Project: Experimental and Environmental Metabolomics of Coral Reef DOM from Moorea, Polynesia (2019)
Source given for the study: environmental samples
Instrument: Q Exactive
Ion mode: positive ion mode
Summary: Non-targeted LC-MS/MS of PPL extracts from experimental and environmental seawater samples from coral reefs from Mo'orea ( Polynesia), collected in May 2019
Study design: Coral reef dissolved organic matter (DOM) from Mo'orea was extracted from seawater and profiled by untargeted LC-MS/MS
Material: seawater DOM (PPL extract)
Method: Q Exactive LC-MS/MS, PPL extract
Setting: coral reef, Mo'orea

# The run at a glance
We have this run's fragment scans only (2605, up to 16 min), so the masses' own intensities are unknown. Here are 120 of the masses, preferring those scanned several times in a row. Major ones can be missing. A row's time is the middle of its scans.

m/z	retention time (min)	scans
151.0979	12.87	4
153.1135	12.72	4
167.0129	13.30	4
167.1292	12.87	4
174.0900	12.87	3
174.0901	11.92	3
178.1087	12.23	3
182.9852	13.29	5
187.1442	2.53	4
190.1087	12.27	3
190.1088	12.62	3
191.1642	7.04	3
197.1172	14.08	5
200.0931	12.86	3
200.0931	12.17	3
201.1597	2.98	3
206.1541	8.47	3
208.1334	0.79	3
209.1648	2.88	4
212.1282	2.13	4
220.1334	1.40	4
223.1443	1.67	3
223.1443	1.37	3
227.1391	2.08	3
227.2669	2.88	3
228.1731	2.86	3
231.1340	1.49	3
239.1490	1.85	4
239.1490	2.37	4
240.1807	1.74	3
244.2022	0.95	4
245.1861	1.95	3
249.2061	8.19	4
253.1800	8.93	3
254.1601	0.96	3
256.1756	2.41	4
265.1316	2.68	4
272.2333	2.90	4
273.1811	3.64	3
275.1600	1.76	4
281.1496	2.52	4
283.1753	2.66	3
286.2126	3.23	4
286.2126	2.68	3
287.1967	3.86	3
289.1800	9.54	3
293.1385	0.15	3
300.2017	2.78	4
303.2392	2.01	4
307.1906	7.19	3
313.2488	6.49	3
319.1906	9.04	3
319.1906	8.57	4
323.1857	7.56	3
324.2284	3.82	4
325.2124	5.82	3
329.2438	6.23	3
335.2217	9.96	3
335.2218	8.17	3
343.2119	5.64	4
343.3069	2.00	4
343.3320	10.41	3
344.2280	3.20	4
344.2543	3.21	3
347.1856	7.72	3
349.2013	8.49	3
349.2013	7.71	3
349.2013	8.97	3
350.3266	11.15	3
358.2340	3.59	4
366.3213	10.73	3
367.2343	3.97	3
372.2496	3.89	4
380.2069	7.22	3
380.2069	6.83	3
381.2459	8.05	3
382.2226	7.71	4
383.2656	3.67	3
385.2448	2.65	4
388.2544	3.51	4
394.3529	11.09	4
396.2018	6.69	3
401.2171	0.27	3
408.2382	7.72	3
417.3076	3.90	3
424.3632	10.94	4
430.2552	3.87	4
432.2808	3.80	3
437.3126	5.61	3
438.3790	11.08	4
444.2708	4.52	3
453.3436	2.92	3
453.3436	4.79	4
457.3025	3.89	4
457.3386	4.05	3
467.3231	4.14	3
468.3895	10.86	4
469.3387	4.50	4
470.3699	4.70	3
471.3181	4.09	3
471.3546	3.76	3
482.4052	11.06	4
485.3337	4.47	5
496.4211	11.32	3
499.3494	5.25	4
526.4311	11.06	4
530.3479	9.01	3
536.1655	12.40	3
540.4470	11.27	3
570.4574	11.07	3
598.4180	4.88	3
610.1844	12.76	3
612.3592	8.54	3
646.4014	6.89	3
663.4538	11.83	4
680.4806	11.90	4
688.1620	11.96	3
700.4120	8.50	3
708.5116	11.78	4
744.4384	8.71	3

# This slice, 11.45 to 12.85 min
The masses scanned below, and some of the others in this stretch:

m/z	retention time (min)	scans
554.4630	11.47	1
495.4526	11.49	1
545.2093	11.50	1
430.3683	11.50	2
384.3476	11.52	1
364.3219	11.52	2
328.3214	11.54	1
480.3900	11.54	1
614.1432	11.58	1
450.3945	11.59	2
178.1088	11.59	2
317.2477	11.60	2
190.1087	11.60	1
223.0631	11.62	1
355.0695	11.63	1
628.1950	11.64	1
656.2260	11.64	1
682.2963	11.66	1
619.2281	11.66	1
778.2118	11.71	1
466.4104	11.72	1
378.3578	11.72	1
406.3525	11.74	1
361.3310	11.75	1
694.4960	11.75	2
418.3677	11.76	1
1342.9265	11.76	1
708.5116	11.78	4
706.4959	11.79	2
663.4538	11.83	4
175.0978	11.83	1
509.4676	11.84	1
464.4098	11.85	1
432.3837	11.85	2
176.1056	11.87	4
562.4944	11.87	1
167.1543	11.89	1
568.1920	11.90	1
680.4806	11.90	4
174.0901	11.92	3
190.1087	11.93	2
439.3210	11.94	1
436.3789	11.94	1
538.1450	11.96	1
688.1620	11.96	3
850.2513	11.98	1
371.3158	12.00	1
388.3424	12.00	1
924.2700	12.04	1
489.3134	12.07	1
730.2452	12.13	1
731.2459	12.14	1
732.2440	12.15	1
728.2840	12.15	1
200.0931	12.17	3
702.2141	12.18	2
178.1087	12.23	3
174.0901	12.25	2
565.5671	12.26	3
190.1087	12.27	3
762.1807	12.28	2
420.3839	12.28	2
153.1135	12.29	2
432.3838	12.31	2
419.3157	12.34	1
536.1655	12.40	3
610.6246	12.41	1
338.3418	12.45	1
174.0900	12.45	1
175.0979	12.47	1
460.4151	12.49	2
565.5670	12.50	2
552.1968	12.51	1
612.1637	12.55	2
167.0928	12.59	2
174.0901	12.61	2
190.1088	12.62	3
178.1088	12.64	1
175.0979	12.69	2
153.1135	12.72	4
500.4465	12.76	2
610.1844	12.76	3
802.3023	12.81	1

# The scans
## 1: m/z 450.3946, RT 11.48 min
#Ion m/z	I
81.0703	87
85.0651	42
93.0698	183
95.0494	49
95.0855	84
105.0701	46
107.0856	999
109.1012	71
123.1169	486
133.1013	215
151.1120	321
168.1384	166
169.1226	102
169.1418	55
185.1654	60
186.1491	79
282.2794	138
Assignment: Tentative composition C28H52NO3+. (p = 0.81).
Fragment ions:
  m/z 81.0703 C6H9+
  m/z 85.0651 C5H9O+
  m/z 93.0698 C7H9+
  m/z 95.0494 C6H7O+
  m/z 95.0855 C7H11+
  m/z 105.0701 C8H9+
  m/z 107.0856 C8H11+
  m/z 109.1012 C8H13+
  m/z 123.1169 C9H15+
  m/z 133.1013 C10H13+
  m/z 151.1120 C10H15O+
  m/z 168.1384 C10H18NO+
  m/z 169.1226 C10H17O2+
  m/z 186.1491 C10H20NO2+
  m/z 282.2794 C18H36NO+

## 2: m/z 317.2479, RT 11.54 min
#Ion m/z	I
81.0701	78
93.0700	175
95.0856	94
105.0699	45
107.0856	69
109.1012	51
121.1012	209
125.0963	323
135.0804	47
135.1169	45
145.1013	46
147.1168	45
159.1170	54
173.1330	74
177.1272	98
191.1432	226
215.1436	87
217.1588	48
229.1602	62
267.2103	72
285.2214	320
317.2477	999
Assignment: The ion is C21H33O2+. (p = 1.00).
Fragment ions:
  m/z 81.0701 C6H9+
  m/z 93.0700 C7H9+
  m/z 95.0856 C7H11+
  m/z 105.0699 C8H9+
  m/z 107.0856 C8H11+
  m/z 109.1012 C8H13+
  m/z 121.1012 C9H13+
  m/z 125.0963 C8H13O+
  m/z 135.0804 C9H11O+
  m/z 135.1169 C10H15+
  m/z 145.1013 C11H13+
  m/z 147.1168 C11H15+
  m/z 159.1170 C12H15+
  m/z 173.1330 C13H17+
  m/z 177.1272 C12H17O+
  m/z 191.1432 C13H19O+
  m/z 215.1436 C15H19O+
  m/z 217.1588 C15H21O+
  m/z 267.2103 C20H27+
  m/z 285.2214 C20H29O+
  m/z 317.2477 C21H33O2+ precursor

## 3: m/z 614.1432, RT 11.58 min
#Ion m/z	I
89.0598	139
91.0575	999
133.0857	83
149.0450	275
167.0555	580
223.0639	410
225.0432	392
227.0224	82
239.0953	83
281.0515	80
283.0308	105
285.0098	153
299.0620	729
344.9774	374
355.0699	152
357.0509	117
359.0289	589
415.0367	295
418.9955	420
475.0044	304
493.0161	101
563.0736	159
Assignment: Likely siloxane background ion. (p = 0.95)

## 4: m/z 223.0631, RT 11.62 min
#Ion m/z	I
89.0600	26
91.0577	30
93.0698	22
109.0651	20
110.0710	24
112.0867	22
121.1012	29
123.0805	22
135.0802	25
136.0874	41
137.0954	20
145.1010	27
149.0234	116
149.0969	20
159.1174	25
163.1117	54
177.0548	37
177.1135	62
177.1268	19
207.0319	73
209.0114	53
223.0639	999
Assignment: Low-mass fragments fit 135.0802 C9H11O+, 110.0710 C5H8N3+, 109.0651 C7H9O+, 93.0698 C7H9+, 89.0600 C4H9O2+. No confident formula. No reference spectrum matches.

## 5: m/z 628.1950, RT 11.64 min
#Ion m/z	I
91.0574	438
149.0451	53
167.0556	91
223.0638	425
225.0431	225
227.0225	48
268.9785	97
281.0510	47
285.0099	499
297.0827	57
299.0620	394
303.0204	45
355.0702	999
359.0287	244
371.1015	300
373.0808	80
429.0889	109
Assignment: Likely siloxane background ion. (p = 0.95)

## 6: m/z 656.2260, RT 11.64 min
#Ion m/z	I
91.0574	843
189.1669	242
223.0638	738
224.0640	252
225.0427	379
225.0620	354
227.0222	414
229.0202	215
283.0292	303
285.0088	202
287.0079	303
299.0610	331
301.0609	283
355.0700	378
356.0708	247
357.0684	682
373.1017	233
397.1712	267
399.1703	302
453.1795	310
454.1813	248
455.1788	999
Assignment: Likely siloxane background ion. This scan alone may not settle the call. (p = 0.93)

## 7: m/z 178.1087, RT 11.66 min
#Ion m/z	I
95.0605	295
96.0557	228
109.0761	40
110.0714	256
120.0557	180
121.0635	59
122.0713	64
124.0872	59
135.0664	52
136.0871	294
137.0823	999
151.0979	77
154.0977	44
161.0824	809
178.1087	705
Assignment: The ion is C8H12N5+. (p = 1.00).
Fragment ions:
  m/z 95.0605 C5H7N2+
  m/z 96.0557 C4H6N3+
  m/z 109.0761 C6H9N2+
  m/z 110.0714 C5H8N3+
  m/z 120.0557 C6H6N3+
  m/z 122.0713 C6H8N3+
  m/z 124.0872 C6H10N3+
  m/z 135.0664 C6H7N4+
  m/z 136.0871 C7H10N3+
  m/z 137.0823 C6H9N4+
  m/z 151.0979 C7H11N4+
  m/z 161.0824 C8H9N4+
  m/z 178.1087 C8H12N5+ precursor

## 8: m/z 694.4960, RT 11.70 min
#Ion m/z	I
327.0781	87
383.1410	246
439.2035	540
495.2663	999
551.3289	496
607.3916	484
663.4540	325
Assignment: Losses from the precursor: CH5N to 663.4540. Ranked ion formulas (unconfirmed): C43H69NO4P+, score 0.18. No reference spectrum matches.

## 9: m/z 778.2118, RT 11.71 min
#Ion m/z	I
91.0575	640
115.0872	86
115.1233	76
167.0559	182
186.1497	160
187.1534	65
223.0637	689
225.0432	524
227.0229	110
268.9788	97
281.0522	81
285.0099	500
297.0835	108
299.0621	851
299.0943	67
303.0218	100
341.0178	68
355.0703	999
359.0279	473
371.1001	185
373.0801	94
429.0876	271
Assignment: Likely siloxane background ion. (p = 0.95)

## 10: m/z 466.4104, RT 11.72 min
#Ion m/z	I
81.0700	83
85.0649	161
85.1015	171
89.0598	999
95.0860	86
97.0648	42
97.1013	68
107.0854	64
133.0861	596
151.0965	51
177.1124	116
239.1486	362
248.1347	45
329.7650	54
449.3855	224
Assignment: [M+NH4]+ of C25H52O6; a weak lead is CCCCCCCCCCCCCCCOCCOCCOCCOCCOCCO or something close to it. (p = 0.51). Class: Organooxygen compounds.
Fragment ions:
  m/z 81.0700 C6H9+
  m/z 85.0649 C5H9O+
  m/z 85.1015 C6H13+
  m/z 95.0860 C7H11+
  m/z 97.0648 C6H9O+
  m/z 97.1013 C7H13+
  m/z 107.0854 C8H11+
  m/z 151.0965 C6H15O4+
  m/z 239.1486 C10H23O6+

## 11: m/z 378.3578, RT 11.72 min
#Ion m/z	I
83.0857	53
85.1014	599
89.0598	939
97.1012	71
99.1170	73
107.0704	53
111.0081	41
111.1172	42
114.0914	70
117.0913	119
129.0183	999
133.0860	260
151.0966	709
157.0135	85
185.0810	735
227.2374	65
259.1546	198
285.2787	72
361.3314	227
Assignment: C21H48NO4+; most likely C21H44O4 as [M+NH4]+. No structure assigned. (p = 0.93). Class: Organooxygen compounds.
Fragment ions:
  m/z 83.0857 C6H11+
  m/z 85.1014 C6H13+
  m/z 97.1012 C7H13+
  m/z 99.1170 C7H15+
  m/z 107.0704 C4H11O3+
  m/z 111.1172 C8H15+
  m/z 117.0913 C6H13O2+
  m/z 151.0966 C6H15O4+
  m/z 285.2787 C18H37O2+
  m/z 361.3314 C21H45O4+
Chance of each structure for C21H44O4 [M+NH4]+:
  0.46 2-[2-(2-pentadecoxyethoxy)ethoxy]ethanol, CCCCCCCCCCCCCCCOCCOCCOCCO
  0.54 not listed

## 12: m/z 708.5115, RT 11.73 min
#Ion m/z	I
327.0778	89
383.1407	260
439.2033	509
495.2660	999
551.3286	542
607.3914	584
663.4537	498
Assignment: Likely siloxane background ion. This scan alone may not settle the call. (p = 0.93)

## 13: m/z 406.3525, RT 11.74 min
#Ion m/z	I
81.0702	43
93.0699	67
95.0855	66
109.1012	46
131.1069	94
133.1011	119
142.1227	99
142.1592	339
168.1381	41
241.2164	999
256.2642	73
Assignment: Tentative composition C22H48NO5+. Some main peaks are unassigned, so the spectrum may be mixed.

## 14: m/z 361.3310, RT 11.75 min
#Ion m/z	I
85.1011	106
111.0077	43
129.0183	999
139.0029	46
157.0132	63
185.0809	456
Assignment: Appears at about the same time as scan 11, and together they fit one molecule, C21H44O4, as [M+NH4]+ there and [M+H]+ here. That would make the ion C21H45O4+.

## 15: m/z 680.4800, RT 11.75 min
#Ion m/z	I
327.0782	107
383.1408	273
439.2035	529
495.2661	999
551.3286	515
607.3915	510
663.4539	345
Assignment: Likely Tris(2,4-di-tert-butylphenyl)phosphate, CC(C)(C)c1ccc(OP(=O)(Oc2ccc(C(C)(C)C)cc2C(C)(C)C)Oc2ccc(C(C)(C)C)cc2C(C)(C)C)c(C(C)(C)C)c1 (C42H63O4P, [M+NH4]+). (p = 0.84). Class: Organic phosphoric acids and derivatives.
Fragment ions:
  m/z 327.0782 C18H16O4P+
  m/z 383.1408 C22H24O4P+
  m/z 439.2035 C26H32O4P+
  m/z 495.2661 C30H40O4P+
  m/z 551.3286 C34H48O4P+
  m/z 607.3915 C38H56O4P+
  m/z 663.4539 C42H64O4P+
Chance of each structure for C42H63O4P [M+NH4]+:
  0.84 Tris(2,4-di-tert-butylphenyl)phosphate, CC(C)(C)c1ccc(OP(=O)(Oc2ccc(C(C)(C)C)cc2C(C)(C)C)Oc2ccc(C(C)(C)C)cc2C(C)(C)C)c(C(C)(C)C)c1
  0.16 not listed

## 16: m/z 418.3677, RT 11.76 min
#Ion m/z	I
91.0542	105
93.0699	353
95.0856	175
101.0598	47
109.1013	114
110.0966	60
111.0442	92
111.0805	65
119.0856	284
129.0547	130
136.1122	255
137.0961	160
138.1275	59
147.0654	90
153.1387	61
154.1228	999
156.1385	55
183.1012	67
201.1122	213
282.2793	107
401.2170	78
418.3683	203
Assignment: Tentative composition C27H48NO2+. (p = 0.60).
Fragment ions:
  m/z 91.0542 C7H7+
  m/z 93.0699 C7H9+
  m/z 95.0856 C7H11+
  m/z 101.0598 C5H9O2+
  m/z 109.1013 C8H13+
  m/z 110.0966 C7H12N+
  m/z 111.0442 C6H7O2+
  m/z 111.0805 C7H11O+
  m/z 119.0856 C9H11+
  m/z 136.1122 C9H14N+
  m/z 137.0961 C9H13O+
  m/z 138.1275 C9H16N+
  m/z 154.1228 C9H16NO+
  m/z 156.1385 C9H18NO+
  m/z 282.2793 C18H36NO+
  m/z 418.3683 C27H48NO2+ precursor

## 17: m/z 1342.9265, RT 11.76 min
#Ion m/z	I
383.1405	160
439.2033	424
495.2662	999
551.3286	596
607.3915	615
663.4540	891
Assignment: The ion is C84H130NO8P2+. This ion alone may not settle the call. Some main peaks are unassigned, so the spectrum may be mixed.

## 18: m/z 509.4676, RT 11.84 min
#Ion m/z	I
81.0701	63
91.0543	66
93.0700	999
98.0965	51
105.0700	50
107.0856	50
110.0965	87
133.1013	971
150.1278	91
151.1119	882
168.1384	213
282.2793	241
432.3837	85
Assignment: Tentative composition C31H61N2O3+. This ion alone may not settle the call. (p = 0.83).
Fragment ions:
  m/z 81.0701 C6H9+
  m/z 91.0543 C7H7+
  m/z 93.0700 C7H9+
  m/z 98.0965 C6H12N+
  m/z 105.0700 C8H9+
  m/z 107.0856 C8H11+
  m/z 110.0965 C7H12N+
  m/z 133.1013 C10H13+
  m/z 150.1278 C10H16N+
  m/z 151.1119 C10H15O+
  m/z 168.1384 C10H18NO+
  m/z 282.2793 C18H36NO+
  m/z 432.3837 C28H50NO2+

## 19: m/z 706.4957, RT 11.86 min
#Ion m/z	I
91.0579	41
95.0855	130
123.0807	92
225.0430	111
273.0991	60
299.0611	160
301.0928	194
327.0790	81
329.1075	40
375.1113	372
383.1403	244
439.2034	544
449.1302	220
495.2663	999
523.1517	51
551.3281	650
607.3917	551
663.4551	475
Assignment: Low-mass fragments fit 123.0807 C8H11O+, 95.0855 C7H11+. No confident formula. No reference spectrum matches.

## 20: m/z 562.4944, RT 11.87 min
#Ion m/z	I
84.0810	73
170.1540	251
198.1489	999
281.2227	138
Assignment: Ranked ion formulas (unconfirmed): C34H64N3O3+, score 0.81. The first would be C34H63N3O3 as [M+H]+. Under C34H64N3O3+: assigned product ions: 281.2227 C16H29N2O2+, 198.1489 C11H20NO2+, 170.1540 C10H20NO+, 84.0810 C5H10N+. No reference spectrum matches.

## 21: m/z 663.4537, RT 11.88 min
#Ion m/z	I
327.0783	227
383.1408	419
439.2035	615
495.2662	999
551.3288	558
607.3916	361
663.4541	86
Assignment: Elutes with scan 15, and the two masses fit one molecule, C42H63O4P, as [M+NH4]+ there and [M+H]+ here. Tris(2,4-di-tert-butylphenyl)phosphate, C42H63O4P, [M+H]+, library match (level 2). SMILES CC(C)(C)c1ccc(OP(=O)(Oc2ccc(C(C)(C)C)cc2C(C)(C)C)Oc2ccc(C(C)(C)C)cc2C(C)(C)C)c(C(C)(C)C)c1.
Fragment ions:
  m/z 383.1408 C22H24O4P+
  m/z 439.2035 C26H32O4P+
  m/z 495.2662 C30H40O4P+
  m/z 551.3288 C34H48O4P+
  m/z 607.3916 C38H56O4P+
  m/z 663.4541 C42H64O4P+ precursor

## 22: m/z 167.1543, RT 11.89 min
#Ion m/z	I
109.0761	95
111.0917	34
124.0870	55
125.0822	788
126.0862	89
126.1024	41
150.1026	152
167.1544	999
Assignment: Tentative composition C10H19N2+. This spectrum alone may not be enough to confirm it.

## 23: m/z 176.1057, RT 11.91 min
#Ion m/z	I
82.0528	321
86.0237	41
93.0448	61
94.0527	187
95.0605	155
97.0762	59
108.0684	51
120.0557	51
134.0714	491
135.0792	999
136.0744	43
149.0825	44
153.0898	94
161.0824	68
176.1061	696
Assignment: Low-mass fragments fit 161.0824 C8H9N4+, 134.0714 C7H8N3+, 120.0557 C6H6N3+. No confident formula. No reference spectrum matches.

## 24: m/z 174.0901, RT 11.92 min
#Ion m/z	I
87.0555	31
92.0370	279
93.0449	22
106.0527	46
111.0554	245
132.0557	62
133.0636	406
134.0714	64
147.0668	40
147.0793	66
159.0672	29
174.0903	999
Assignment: Losses from the precursor: HCN to 147.0793. Low-mass fragments fit 147.0668 C7H7N4+, 134.0714 C7H8N3+, 132.0557 C7H6N3+. No confident formula. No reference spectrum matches.

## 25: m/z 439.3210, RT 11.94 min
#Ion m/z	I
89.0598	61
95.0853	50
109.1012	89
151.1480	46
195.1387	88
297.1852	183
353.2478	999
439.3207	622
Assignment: The ion is C29H43O3+. (p = 0.97).
Fragment ions:
  m/z 95.0853 C7H11+
  m/z 109.1012 C8H13+
  m/z 151.1480 C11H19+
  m/z 195.1387 C12H19O2+
  m/z 297.1852 C20H25O2+
  m/z 353.2478 C24H33O2+
  m/z 439.3207 C29H43O3+ precursor

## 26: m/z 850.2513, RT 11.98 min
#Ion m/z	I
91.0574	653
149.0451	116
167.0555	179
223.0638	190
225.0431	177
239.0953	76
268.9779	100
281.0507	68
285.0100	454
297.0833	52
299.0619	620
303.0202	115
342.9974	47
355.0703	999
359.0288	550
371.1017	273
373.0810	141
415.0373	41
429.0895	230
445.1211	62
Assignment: Likely siloxane background ion. (p = 0.95)

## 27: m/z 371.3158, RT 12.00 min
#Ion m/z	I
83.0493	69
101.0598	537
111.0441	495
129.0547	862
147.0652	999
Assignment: Di(2-ethylhexyl) adipate, C22H42O4, [M+H]+, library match (level 2). SMILES CCCCC(CC)COC(=O)CCCCC(=O)OCC(CC)CCCC. Belongs to Lipids and lipid-like molecules > Fatty Acyls.
Fragment ions:
  m/z 101.0598 C5H9O2+
  m/z 111.0441 C6H7O2+
  m/z 129.0547 C6H9O3+
  m/z 147.0652 C6H11O4+

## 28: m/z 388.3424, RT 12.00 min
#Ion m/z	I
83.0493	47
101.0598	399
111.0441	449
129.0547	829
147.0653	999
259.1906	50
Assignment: Appears at about the same time as scan 27, and together they fit one molecule, C22H42O4, as [M+H]+ there and [M+NH4]+ here. The ion is then C22H46NO4+.
Fragment ions:
  m/z 83.0493 C5H7O+
  m/z 101.0598 C5H9O2+
  m/z 111.0441 C6H7O2+
  m/z 129.0547 C6H9O3+
  m/z 147.0653 C6H11O4+
  m/z 259.1906 C14H27O4+

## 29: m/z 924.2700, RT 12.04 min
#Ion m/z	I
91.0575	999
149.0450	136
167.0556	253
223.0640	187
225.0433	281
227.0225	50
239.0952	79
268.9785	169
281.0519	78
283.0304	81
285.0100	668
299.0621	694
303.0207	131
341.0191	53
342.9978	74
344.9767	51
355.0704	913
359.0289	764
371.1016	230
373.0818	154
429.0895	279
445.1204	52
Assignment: Likely siloxane background ion. (p = 0.95)

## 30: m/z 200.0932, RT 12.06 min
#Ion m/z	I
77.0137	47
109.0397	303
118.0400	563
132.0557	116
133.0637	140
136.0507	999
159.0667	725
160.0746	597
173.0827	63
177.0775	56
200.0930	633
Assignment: The ion is C10H10N5+. (p = 0.93).
Fragment ions:
  m/z 77.0137 C4HN2+
  m/z 118.0400 C6H4N3+
  m/z 132.0557 C7H6N3+
  m/z 133.0637 C7H7N3+•
  m/z 159.0667 C8H7N4+
  m/z 160.0746 C8H8N4+•
  m/z 173.0827 C9H9N4+
  m/z 200.0930 C10H10N5+ precursor

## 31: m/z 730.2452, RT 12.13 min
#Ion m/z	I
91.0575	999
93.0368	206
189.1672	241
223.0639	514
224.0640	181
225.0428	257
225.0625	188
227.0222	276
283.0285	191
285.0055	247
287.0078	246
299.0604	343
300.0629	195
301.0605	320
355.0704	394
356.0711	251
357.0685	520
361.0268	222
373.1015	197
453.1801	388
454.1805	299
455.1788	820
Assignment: No confident formula. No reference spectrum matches.

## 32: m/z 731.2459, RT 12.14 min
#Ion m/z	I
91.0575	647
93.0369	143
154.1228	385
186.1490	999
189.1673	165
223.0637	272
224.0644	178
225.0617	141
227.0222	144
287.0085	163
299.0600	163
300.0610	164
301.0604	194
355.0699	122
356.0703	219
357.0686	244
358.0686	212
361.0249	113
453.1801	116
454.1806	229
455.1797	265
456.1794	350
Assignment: Low-mass fragments fit 154.1228 C9H16NO+. No confident formula. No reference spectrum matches.

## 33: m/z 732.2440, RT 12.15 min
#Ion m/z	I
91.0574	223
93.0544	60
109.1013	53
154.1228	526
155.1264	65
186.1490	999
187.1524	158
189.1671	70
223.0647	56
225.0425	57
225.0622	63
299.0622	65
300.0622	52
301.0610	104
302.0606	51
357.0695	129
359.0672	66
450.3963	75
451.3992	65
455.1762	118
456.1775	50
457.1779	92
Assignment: Low-mass fragments fit 154.1228 C9H16NO+, 109.1013 C8H13+, 93.0544 C3H9O3+. No confident formula. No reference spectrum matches.

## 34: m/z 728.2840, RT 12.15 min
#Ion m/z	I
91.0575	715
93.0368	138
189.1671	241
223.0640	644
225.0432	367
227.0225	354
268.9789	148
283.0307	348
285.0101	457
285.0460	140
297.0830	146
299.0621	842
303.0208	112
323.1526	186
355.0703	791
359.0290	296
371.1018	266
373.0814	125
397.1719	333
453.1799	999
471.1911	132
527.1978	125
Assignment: Likely siloxane background ion. (p = 0.95)

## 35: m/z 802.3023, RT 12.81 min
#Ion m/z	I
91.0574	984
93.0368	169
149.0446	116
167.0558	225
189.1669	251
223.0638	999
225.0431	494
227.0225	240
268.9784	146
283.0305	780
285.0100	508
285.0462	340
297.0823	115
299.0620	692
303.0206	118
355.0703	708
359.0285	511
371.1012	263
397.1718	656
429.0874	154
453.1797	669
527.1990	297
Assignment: Likely siloxane background ion. (p = 0.95)

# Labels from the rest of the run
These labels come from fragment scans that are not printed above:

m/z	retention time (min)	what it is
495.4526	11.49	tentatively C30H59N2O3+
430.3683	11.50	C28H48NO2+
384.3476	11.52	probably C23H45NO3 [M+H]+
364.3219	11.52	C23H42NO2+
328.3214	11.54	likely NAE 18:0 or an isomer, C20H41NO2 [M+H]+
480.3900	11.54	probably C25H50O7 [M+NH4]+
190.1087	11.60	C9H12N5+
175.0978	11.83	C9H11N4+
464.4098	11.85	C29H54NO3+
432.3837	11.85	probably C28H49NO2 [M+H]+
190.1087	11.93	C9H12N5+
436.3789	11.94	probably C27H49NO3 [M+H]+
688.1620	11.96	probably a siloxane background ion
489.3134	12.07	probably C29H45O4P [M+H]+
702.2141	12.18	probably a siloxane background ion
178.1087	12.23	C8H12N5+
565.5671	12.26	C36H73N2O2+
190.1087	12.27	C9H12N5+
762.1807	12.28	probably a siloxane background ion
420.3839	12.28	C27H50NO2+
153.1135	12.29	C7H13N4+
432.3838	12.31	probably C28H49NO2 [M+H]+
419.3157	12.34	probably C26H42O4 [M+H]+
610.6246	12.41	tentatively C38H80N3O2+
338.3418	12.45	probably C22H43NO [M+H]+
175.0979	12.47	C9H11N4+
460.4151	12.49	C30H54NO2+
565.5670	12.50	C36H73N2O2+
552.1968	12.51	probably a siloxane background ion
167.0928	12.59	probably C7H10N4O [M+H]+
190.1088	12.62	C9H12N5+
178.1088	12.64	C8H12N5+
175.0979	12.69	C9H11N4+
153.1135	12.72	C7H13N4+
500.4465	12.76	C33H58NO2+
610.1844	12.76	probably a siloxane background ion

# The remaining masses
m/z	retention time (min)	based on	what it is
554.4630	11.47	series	probably an ethoxylated polymer, one of a series 44.026 Da apart in neutral mass
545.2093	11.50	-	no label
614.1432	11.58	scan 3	probably a siloxane background ion
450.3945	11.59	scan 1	tentatively C28H52NO3+
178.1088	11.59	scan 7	C8H12N5+
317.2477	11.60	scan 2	C21H33O2+
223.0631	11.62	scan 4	no label
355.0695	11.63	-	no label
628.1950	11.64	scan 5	probably a siloxane background ion
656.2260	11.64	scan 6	probably a siloxane background ion
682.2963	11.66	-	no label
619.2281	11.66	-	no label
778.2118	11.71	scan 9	probably a siloxane background ion
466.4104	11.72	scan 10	tentatively CCCCCCCCCCCCCCCOCCOCCOCCOCCOCCO or an isomer, C25H52O6 [M+NH4]+, usually a lab contaminant
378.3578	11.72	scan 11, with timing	probably [M+NH4]+ of the molecule that gives 361.3310 (C21H44O4)
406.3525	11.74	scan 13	tentatively C22H48NO5+ (the spectrum may be mixed)
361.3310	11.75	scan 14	probably C21H44O4 [M+H]+
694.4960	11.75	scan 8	no label
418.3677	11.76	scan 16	tentatively C27H48NO2+
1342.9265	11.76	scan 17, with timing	probably [2M+NH4]+ of the molecule that gives 663.4538 (putatively Tris(2,4-di-tert-butylphenyl)phosphate), usually a lab contaminant
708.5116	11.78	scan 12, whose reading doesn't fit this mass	no label
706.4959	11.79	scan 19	no label
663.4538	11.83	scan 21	putatively Tris(2,4-di-tert-butylphenyl)phosphate, C42H63O4P [M+H]+, usually a lab contaminant
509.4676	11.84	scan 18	tentatively C31H61N2O3+
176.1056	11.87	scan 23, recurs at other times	no label (perhaps background, or a peak's tail)
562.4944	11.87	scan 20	no label
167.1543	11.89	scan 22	tentatively C10H19N2+
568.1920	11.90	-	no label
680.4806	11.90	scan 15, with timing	probably [M+NH4]+ of the molecule that gives 663.4538 (putatively Tris(2,4-di-tert-butylphenyl)phosphate), usually a lab contaminant
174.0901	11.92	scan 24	no label
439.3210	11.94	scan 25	C29H43O3+
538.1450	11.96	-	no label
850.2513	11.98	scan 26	probably a siloxane background ion
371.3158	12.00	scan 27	putatively Di(2-ethylhexyl) adipate, C22H42O4 [M+H]+, usually a lab contaminant
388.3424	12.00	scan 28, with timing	probably [M+NH4]+ of the molecule that gives 371.3158 (putatively Di(2-ethylhexyl) adipate), usually a lab contaminant
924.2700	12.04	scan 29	probably a siloxane background ion
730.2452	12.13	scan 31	no label
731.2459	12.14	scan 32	no label
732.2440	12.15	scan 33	no label
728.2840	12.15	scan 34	probably a siloxane background ion
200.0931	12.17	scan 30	C10H10N5+
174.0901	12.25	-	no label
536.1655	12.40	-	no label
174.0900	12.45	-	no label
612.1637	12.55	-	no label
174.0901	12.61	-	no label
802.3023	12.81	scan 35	probably a siloxane background ion

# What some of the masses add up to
- At 11.75 min, 2 masses probably come from one molecule, C21H44O4: 361.3310 [M+H]+ and 378.3578 [M+NH4]+.
- At 11.83 min, 3 masses probably come from one molecule, putatively Tris(2,4-di-tert-butylphenyl)phosphate (C42H63O4P), usually a lab contaminant: 663.4538 [M+H]+, 680.4806 [M+NH4]+ and 1342.9265 [2M+NH4]+.
- At 12.00 min, 2 masses probably come from one molecule, putatively Di(2-ethylhexyl) adipate (C22H42O4), usually a lab contaminant: 371.3158 [M+H]+ and 388.3424 [M+NH4]+.